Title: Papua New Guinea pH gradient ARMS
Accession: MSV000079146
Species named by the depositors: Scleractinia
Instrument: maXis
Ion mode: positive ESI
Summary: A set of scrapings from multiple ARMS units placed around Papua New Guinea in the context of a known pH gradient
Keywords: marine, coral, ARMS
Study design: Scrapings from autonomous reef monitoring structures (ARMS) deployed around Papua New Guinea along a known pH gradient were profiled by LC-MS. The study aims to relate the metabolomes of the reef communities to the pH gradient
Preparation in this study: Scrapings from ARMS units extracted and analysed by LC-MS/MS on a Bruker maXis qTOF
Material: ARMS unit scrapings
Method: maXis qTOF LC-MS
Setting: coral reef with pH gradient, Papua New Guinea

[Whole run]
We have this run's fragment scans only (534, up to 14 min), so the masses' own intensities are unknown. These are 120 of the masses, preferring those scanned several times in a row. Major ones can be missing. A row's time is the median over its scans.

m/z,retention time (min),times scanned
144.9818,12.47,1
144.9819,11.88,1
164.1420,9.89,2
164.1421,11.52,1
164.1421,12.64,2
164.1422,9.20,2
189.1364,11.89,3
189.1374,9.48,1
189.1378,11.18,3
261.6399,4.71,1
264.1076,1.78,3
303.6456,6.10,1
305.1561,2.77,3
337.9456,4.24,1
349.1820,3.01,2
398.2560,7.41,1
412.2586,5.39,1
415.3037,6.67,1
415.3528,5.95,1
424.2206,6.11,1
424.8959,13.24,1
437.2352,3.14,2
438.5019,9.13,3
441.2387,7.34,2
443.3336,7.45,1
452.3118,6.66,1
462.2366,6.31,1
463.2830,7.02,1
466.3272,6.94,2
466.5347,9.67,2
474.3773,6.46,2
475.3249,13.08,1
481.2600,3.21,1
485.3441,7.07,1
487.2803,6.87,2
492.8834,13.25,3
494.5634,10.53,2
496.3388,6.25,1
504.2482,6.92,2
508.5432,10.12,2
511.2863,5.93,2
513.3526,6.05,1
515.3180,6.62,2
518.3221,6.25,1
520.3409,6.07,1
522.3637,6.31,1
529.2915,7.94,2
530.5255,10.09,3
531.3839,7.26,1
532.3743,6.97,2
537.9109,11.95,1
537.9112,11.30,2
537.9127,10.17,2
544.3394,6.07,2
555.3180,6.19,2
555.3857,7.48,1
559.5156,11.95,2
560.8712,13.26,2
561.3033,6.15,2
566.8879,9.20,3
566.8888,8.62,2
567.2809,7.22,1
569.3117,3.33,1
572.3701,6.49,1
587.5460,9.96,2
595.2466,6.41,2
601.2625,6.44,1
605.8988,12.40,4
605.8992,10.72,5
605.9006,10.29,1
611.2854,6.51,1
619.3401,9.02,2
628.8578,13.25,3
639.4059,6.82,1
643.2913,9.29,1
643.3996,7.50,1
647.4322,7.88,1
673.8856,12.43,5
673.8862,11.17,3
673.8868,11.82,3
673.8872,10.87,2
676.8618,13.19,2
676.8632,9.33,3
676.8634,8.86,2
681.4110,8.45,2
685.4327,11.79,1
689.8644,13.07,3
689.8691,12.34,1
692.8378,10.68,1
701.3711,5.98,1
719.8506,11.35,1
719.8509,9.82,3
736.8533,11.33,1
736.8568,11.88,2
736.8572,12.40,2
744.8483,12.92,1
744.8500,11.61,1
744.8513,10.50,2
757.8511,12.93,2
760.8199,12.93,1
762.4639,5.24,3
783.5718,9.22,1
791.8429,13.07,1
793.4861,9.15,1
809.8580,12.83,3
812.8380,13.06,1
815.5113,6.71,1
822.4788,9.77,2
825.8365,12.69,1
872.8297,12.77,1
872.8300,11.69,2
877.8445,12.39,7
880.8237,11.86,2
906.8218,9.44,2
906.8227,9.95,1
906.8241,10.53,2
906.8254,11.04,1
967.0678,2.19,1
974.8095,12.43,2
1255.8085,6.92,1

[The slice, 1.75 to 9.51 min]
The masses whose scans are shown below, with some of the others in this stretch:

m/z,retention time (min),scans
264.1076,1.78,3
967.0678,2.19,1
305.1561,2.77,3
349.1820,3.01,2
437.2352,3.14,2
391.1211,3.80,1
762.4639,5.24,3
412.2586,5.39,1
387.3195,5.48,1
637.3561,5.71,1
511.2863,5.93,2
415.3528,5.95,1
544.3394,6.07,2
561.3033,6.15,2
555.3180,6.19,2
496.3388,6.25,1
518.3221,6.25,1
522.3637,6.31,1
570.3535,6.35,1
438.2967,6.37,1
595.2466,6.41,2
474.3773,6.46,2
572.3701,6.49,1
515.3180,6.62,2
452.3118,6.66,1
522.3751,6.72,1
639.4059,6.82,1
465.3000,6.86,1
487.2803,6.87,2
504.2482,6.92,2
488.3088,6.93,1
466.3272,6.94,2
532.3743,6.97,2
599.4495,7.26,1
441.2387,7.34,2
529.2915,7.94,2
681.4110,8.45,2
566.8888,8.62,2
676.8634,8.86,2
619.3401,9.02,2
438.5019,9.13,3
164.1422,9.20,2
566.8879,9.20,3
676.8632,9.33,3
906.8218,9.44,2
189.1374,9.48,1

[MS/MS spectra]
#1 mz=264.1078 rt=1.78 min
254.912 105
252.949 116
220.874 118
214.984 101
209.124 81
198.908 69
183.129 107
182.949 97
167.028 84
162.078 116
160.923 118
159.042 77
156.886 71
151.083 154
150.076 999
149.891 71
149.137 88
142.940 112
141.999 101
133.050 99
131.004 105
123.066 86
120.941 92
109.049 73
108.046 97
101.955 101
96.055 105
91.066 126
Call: Tentative composition C11H14N5O3+. Estimated probability 0.68.
Annotated peaks:
- 96.055 = C4H6N3+
- 108.046 = C6H6NO+
- 109.049 = C4H5N4+
- 123.066 = C5H7N4+
- 133.050 = C6H5N4+
- 150.076 = C6H8N5+

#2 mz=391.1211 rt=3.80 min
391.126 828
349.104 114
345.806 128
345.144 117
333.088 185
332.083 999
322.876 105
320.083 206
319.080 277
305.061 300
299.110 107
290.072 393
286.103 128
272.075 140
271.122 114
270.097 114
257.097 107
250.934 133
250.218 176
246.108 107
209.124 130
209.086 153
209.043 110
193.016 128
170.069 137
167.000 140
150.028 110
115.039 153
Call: Tentative composition C21H19N4O2S+. Estimated probability 0.59.
Structure candidates for C21H18N4O2S [M+H]+, most likely first:
- 0.44 Shermilamine B, CC(=O)NCCc1c2c(c3nccc4c3c1Nc1ccccc1-4)N=C(O)CS2
- 0.56 other
Annotated peaks:
- 150.028 = C6H4N3O2+
- 170.069 = C10H8N3+
- 193.016 = C7H5N4OS+
- 270.097 = C16H16NOS+
- 271.122 = C19H15N2+
- 272.075 = C15H14NO2S+
- 286.103 = C15H16N3OS+
- 305.061 = C19H13O2S+ loss of C2H6N4
- 320.083 = C18H14N3OS+ loss of C3H5NO
- 332.083 = C19H14N3OS+ loss of C2H5NO
- 391.126 = C21H19N4O2S+ (precursor)

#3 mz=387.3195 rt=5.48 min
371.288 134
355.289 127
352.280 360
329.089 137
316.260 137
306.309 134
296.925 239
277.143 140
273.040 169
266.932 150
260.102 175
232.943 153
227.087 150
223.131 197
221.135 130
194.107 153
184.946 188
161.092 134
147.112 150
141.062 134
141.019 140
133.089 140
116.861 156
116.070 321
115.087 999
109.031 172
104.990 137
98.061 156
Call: Tentative composition C21H43N2O4+. A better scan would help confirm this. Much of the strong signal is not assigned to this ion.

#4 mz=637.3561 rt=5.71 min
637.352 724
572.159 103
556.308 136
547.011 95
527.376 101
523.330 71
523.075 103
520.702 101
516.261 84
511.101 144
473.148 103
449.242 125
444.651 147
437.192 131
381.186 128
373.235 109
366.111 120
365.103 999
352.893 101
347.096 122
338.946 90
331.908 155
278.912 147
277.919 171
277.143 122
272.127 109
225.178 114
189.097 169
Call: Tentative composition C32H54NaO11+.

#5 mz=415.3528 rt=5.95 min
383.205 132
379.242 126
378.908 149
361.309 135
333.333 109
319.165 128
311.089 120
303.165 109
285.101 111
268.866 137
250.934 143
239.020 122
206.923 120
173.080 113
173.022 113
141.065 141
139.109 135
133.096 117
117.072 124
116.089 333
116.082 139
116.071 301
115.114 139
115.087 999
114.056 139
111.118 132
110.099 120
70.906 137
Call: Tentative composition C23H47N2O4+. A better scan would help confirm this. Much of the strong signal is not assigned to this ion.

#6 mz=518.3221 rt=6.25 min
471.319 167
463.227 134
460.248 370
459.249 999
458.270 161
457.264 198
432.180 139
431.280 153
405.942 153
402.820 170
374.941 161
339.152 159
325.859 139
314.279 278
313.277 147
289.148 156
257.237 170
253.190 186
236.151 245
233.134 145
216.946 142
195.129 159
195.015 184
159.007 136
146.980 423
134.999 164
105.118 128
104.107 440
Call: Tentatively the lipid LPC 16:0 (C24H50NO7P, [M+Na]+). Estimated probability 0.58.
Annotated peaks:
- 104.107 = C5H14NO+
- 146.980 = C2H5NaO4P+
- 233.134 = C18H17+
- 339.152 = C12H29NaO7P+
- 457.264 = C22H43NaO6P+ loss of C2H7NO
- 459.249 = C21H41NaO7P+ loss of C3H9N

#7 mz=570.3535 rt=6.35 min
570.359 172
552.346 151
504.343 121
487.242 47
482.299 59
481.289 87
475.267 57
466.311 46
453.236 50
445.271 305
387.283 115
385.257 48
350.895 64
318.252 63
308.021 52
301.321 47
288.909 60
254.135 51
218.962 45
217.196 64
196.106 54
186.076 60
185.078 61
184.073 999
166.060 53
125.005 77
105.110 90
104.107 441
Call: Ion C30H53NO7P+, likely [M+H]+ of C30H52NO7P; structure open. Estimated probability 0.93. Likely class: Glycerophospholipids.
Annotated peaks:
- 104.107 = C5H14NO+
- 184.073 = C5H15NO4P+
- 217.196 = C16H25+
- 445.271 = C23H42O6P+
- 453.236 = C24H38O6P+
- 481.289 = C30H42O3P+
- 482.299 = C26H45NO5P+ loss of C4H8O2
- 504.343 = C26H51NO6P+ loss of C4H2O
- 552.346 = C30H51NO6P+ loss of H2O
- 570.359 = C30H53NO7P+ (precursor)

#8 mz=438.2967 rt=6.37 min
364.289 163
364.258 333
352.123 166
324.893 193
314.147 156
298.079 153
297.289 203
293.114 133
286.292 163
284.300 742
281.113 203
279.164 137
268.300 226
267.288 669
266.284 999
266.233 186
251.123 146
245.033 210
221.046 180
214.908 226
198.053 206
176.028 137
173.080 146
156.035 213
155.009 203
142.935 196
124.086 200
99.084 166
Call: Tentative composition C21H45NO6P+.

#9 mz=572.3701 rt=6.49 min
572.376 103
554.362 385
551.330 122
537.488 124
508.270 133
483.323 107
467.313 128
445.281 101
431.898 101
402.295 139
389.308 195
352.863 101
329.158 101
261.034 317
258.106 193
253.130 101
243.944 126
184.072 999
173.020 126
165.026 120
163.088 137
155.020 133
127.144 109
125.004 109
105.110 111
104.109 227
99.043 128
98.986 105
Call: Likely the lipid LPC 22:4 (C30H54NO7P, [M+H]+). Estimated probability 0.82.
Annotated peaks:
- 99.043 = C5H7O2+
- 104.109 = C5H14NO+
- 173.020 = C3H10O6P+
- 184.072 = C5H15NO4P+
- 445.281 = C27H42O3P+
- 483.323 = C27H48O5P+ loss of C3H7NO2
- 554.362 = C30H53NO6P+ loss of H2O

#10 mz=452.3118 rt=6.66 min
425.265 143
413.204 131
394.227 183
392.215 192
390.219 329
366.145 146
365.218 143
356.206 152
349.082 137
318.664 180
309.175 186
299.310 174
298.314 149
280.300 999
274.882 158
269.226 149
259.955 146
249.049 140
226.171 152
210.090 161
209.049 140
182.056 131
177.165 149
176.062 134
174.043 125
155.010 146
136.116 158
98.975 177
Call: Tentative composition C22H47NO6P+. A better scan would help confirm this. Much of the strong signal is not assigned to this ion.

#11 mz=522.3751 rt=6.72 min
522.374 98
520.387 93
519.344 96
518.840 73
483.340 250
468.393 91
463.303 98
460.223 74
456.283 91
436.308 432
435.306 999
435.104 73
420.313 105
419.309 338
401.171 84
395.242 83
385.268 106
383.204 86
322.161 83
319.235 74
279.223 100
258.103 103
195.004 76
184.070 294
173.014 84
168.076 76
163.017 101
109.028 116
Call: Tentative composition C28H53NNaO6+. This ion alone may not settle the call. Estimated probability 0.68.
Annotated peaks:
- 109.028 = C6H5O2+
- 322.161 = C15H25NNaO5+
- 385.268 = C25H37O3+
- 395.242 = C20H36NaO6+
- 419.309 = C24H44NaO4+
- 463.303 = C25H44NaO6+ loss of C3H9N
- 522.374 = C28H53NNaO6+ (precursor)

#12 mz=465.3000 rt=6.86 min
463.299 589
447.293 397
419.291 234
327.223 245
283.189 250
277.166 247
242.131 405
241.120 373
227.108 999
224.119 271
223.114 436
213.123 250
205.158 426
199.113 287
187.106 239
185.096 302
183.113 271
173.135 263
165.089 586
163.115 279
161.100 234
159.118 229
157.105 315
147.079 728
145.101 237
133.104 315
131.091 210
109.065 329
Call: Tentative composition C30H41O4+. Estimated probability 0.60.
Annotated peaks:
- 109.065 = C7H9O+
- 145.101 = C11H13+
- 147.079 = C10H11O+
- 159.118 = C12H15+
- 165.089 = C10H13O2+
- 185.096 = C13H13O+
- 199.113 = C14H15O+
- 205.158 = C14H21O+
- 227.108 = C15H15O2+
- 241.120 = C16H17O2+
- 283.189 = C16H27O4+
- 419.291 = C29H39O2+ loss of CH2O2
- 447.293 = C30H39O3+ loss of H2O

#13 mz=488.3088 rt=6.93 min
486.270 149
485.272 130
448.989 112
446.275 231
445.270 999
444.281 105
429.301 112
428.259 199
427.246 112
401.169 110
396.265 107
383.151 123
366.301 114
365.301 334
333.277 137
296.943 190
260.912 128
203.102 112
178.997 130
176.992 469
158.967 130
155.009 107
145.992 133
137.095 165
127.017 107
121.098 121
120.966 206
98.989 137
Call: Tentatively the lipid LPE O-18:1 (C23H48NO6P, [M+Na]+). Estimated probability 0.58.
Annotated peaks:
- 137.095 = C9H13O+
- 365.301 = C21H42NaO3+
- 445.270 = C21H43NaO6P+ loss of C2H5N

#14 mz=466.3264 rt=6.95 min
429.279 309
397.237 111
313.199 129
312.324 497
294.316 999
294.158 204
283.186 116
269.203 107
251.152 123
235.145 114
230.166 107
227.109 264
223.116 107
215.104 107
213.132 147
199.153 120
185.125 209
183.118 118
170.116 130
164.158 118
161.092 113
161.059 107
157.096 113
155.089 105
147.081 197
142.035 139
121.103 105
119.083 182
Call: Elutes with scan 13, and the two masses fit one molecule, C23H48NO6P, as [M+Na]+ there and [M+H]+ here. The ion is then C23H49NO6P+.
Annotated peaks:
- 119.083 = C9H11+
- 147.081 = C10H11O+
- 161.059 = C10H9O2+
- 170.116 = C9H16NO2+
- 183.118 = C14H15+
- 235.145 = C11H24O3P+
- 294.316 = C20H40N+
- 312.324 = C20H42NO+

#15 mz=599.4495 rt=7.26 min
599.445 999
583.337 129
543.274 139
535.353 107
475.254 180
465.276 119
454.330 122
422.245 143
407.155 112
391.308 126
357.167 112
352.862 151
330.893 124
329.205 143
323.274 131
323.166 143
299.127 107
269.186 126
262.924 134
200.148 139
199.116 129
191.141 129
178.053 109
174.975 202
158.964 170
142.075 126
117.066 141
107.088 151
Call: Tentative composition C32H64NaO8+. This ion alone may not settle the call. Much of the strong signal is not assigned to this ion.

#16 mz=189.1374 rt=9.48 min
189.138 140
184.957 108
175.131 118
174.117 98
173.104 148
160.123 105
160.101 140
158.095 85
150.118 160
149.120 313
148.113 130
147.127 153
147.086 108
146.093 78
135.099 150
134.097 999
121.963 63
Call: Tentative composition C12H17N2+. A better scan would help confirm this. Estimated probability 0.58.
Annotated peaks:
- 134.097 = C9H12N+ loss of C3H5N
- 148.113 = C10H14N+ loss of C2H3N
- 158.095 = C11H12N+ loss of CH5N
- 189.138 = C12H17N2+ (precursor)

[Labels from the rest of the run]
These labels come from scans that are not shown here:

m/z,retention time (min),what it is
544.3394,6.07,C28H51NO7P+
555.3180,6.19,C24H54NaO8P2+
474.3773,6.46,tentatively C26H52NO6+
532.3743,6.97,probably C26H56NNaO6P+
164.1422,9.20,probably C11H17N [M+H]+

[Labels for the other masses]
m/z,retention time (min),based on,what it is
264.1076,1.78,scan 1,tentatively C11H14N5O3+
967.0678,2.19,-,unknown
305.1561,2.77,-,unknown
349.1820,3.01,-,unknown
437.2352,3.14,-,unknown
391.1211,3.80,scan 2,tentatively C21H19N4O2S+
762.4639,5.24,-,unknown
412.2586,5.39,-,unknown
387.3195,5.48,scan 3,tentatively C21H43N2O4+ (the spectrum may be mixed)
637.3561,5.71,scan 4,tentatively C32H54NaO11+
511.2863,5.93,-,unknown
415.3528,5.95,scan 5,tentatively C23H47N2O4+ (the spectrum may be mixed)
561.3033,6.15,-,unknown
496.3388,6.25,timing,probably [M+H]+ of the molecule that gives 518.3221 (tentatively LPC 16:0)
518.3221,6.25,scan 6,"tentatively LPC 16:0, C24H50NO7P [M+Na]+"
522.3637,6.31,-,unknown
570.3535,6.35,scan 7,probably C30H52NO7P [M+H]+
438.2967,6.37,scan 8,tentatively C21H45NO6P+
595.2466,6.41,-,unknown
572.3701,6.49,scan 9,"likely LPC 22:4, C30H54NO7P [M+H]+"
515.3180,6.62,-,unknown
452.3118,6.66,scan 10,tentatively C22H47NO6P+ (the spectrum may be mixed)
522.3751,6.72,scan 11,tentatively C28H53NNaO6+
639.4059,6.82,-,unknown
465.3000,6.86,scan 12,tentatively C30H41O4+
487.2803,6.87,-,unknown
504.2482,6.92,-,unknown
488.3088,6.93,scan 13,"tentatively LPE O-18:1, C23H48NO6P [M+Na]+"
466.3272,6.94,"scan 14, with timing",probably [M+H]+ of the molecule that gives 488.3088 (tentatively LPE O-18:1)
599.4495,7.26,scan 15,tentatively C32H64NaO8+ (the spectrum may be mixed)
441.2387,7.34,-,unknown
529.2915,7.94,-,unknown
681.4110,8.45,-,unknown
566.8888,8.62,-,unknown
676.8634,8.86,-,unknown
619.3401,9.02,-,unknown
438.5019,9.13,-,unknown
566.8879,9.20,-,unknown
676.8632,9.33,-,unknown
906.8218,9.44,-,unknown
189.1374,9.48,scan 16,tentatively C12H17N2+

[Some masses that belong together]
- At 6.25 min, 2 masses probably come from one molecule, tentatively LPC 16:0 (C24H50NO7P): 518.3221 [M+Na]+ and 496.3388 [M+H]+.
- At 6.93 min, 2 masses probably come from one molecule, tentatively LPE O-18:1 (C23H48NO6P): 488.3088 [M+Na]+ and 466.3272 [M+H]+.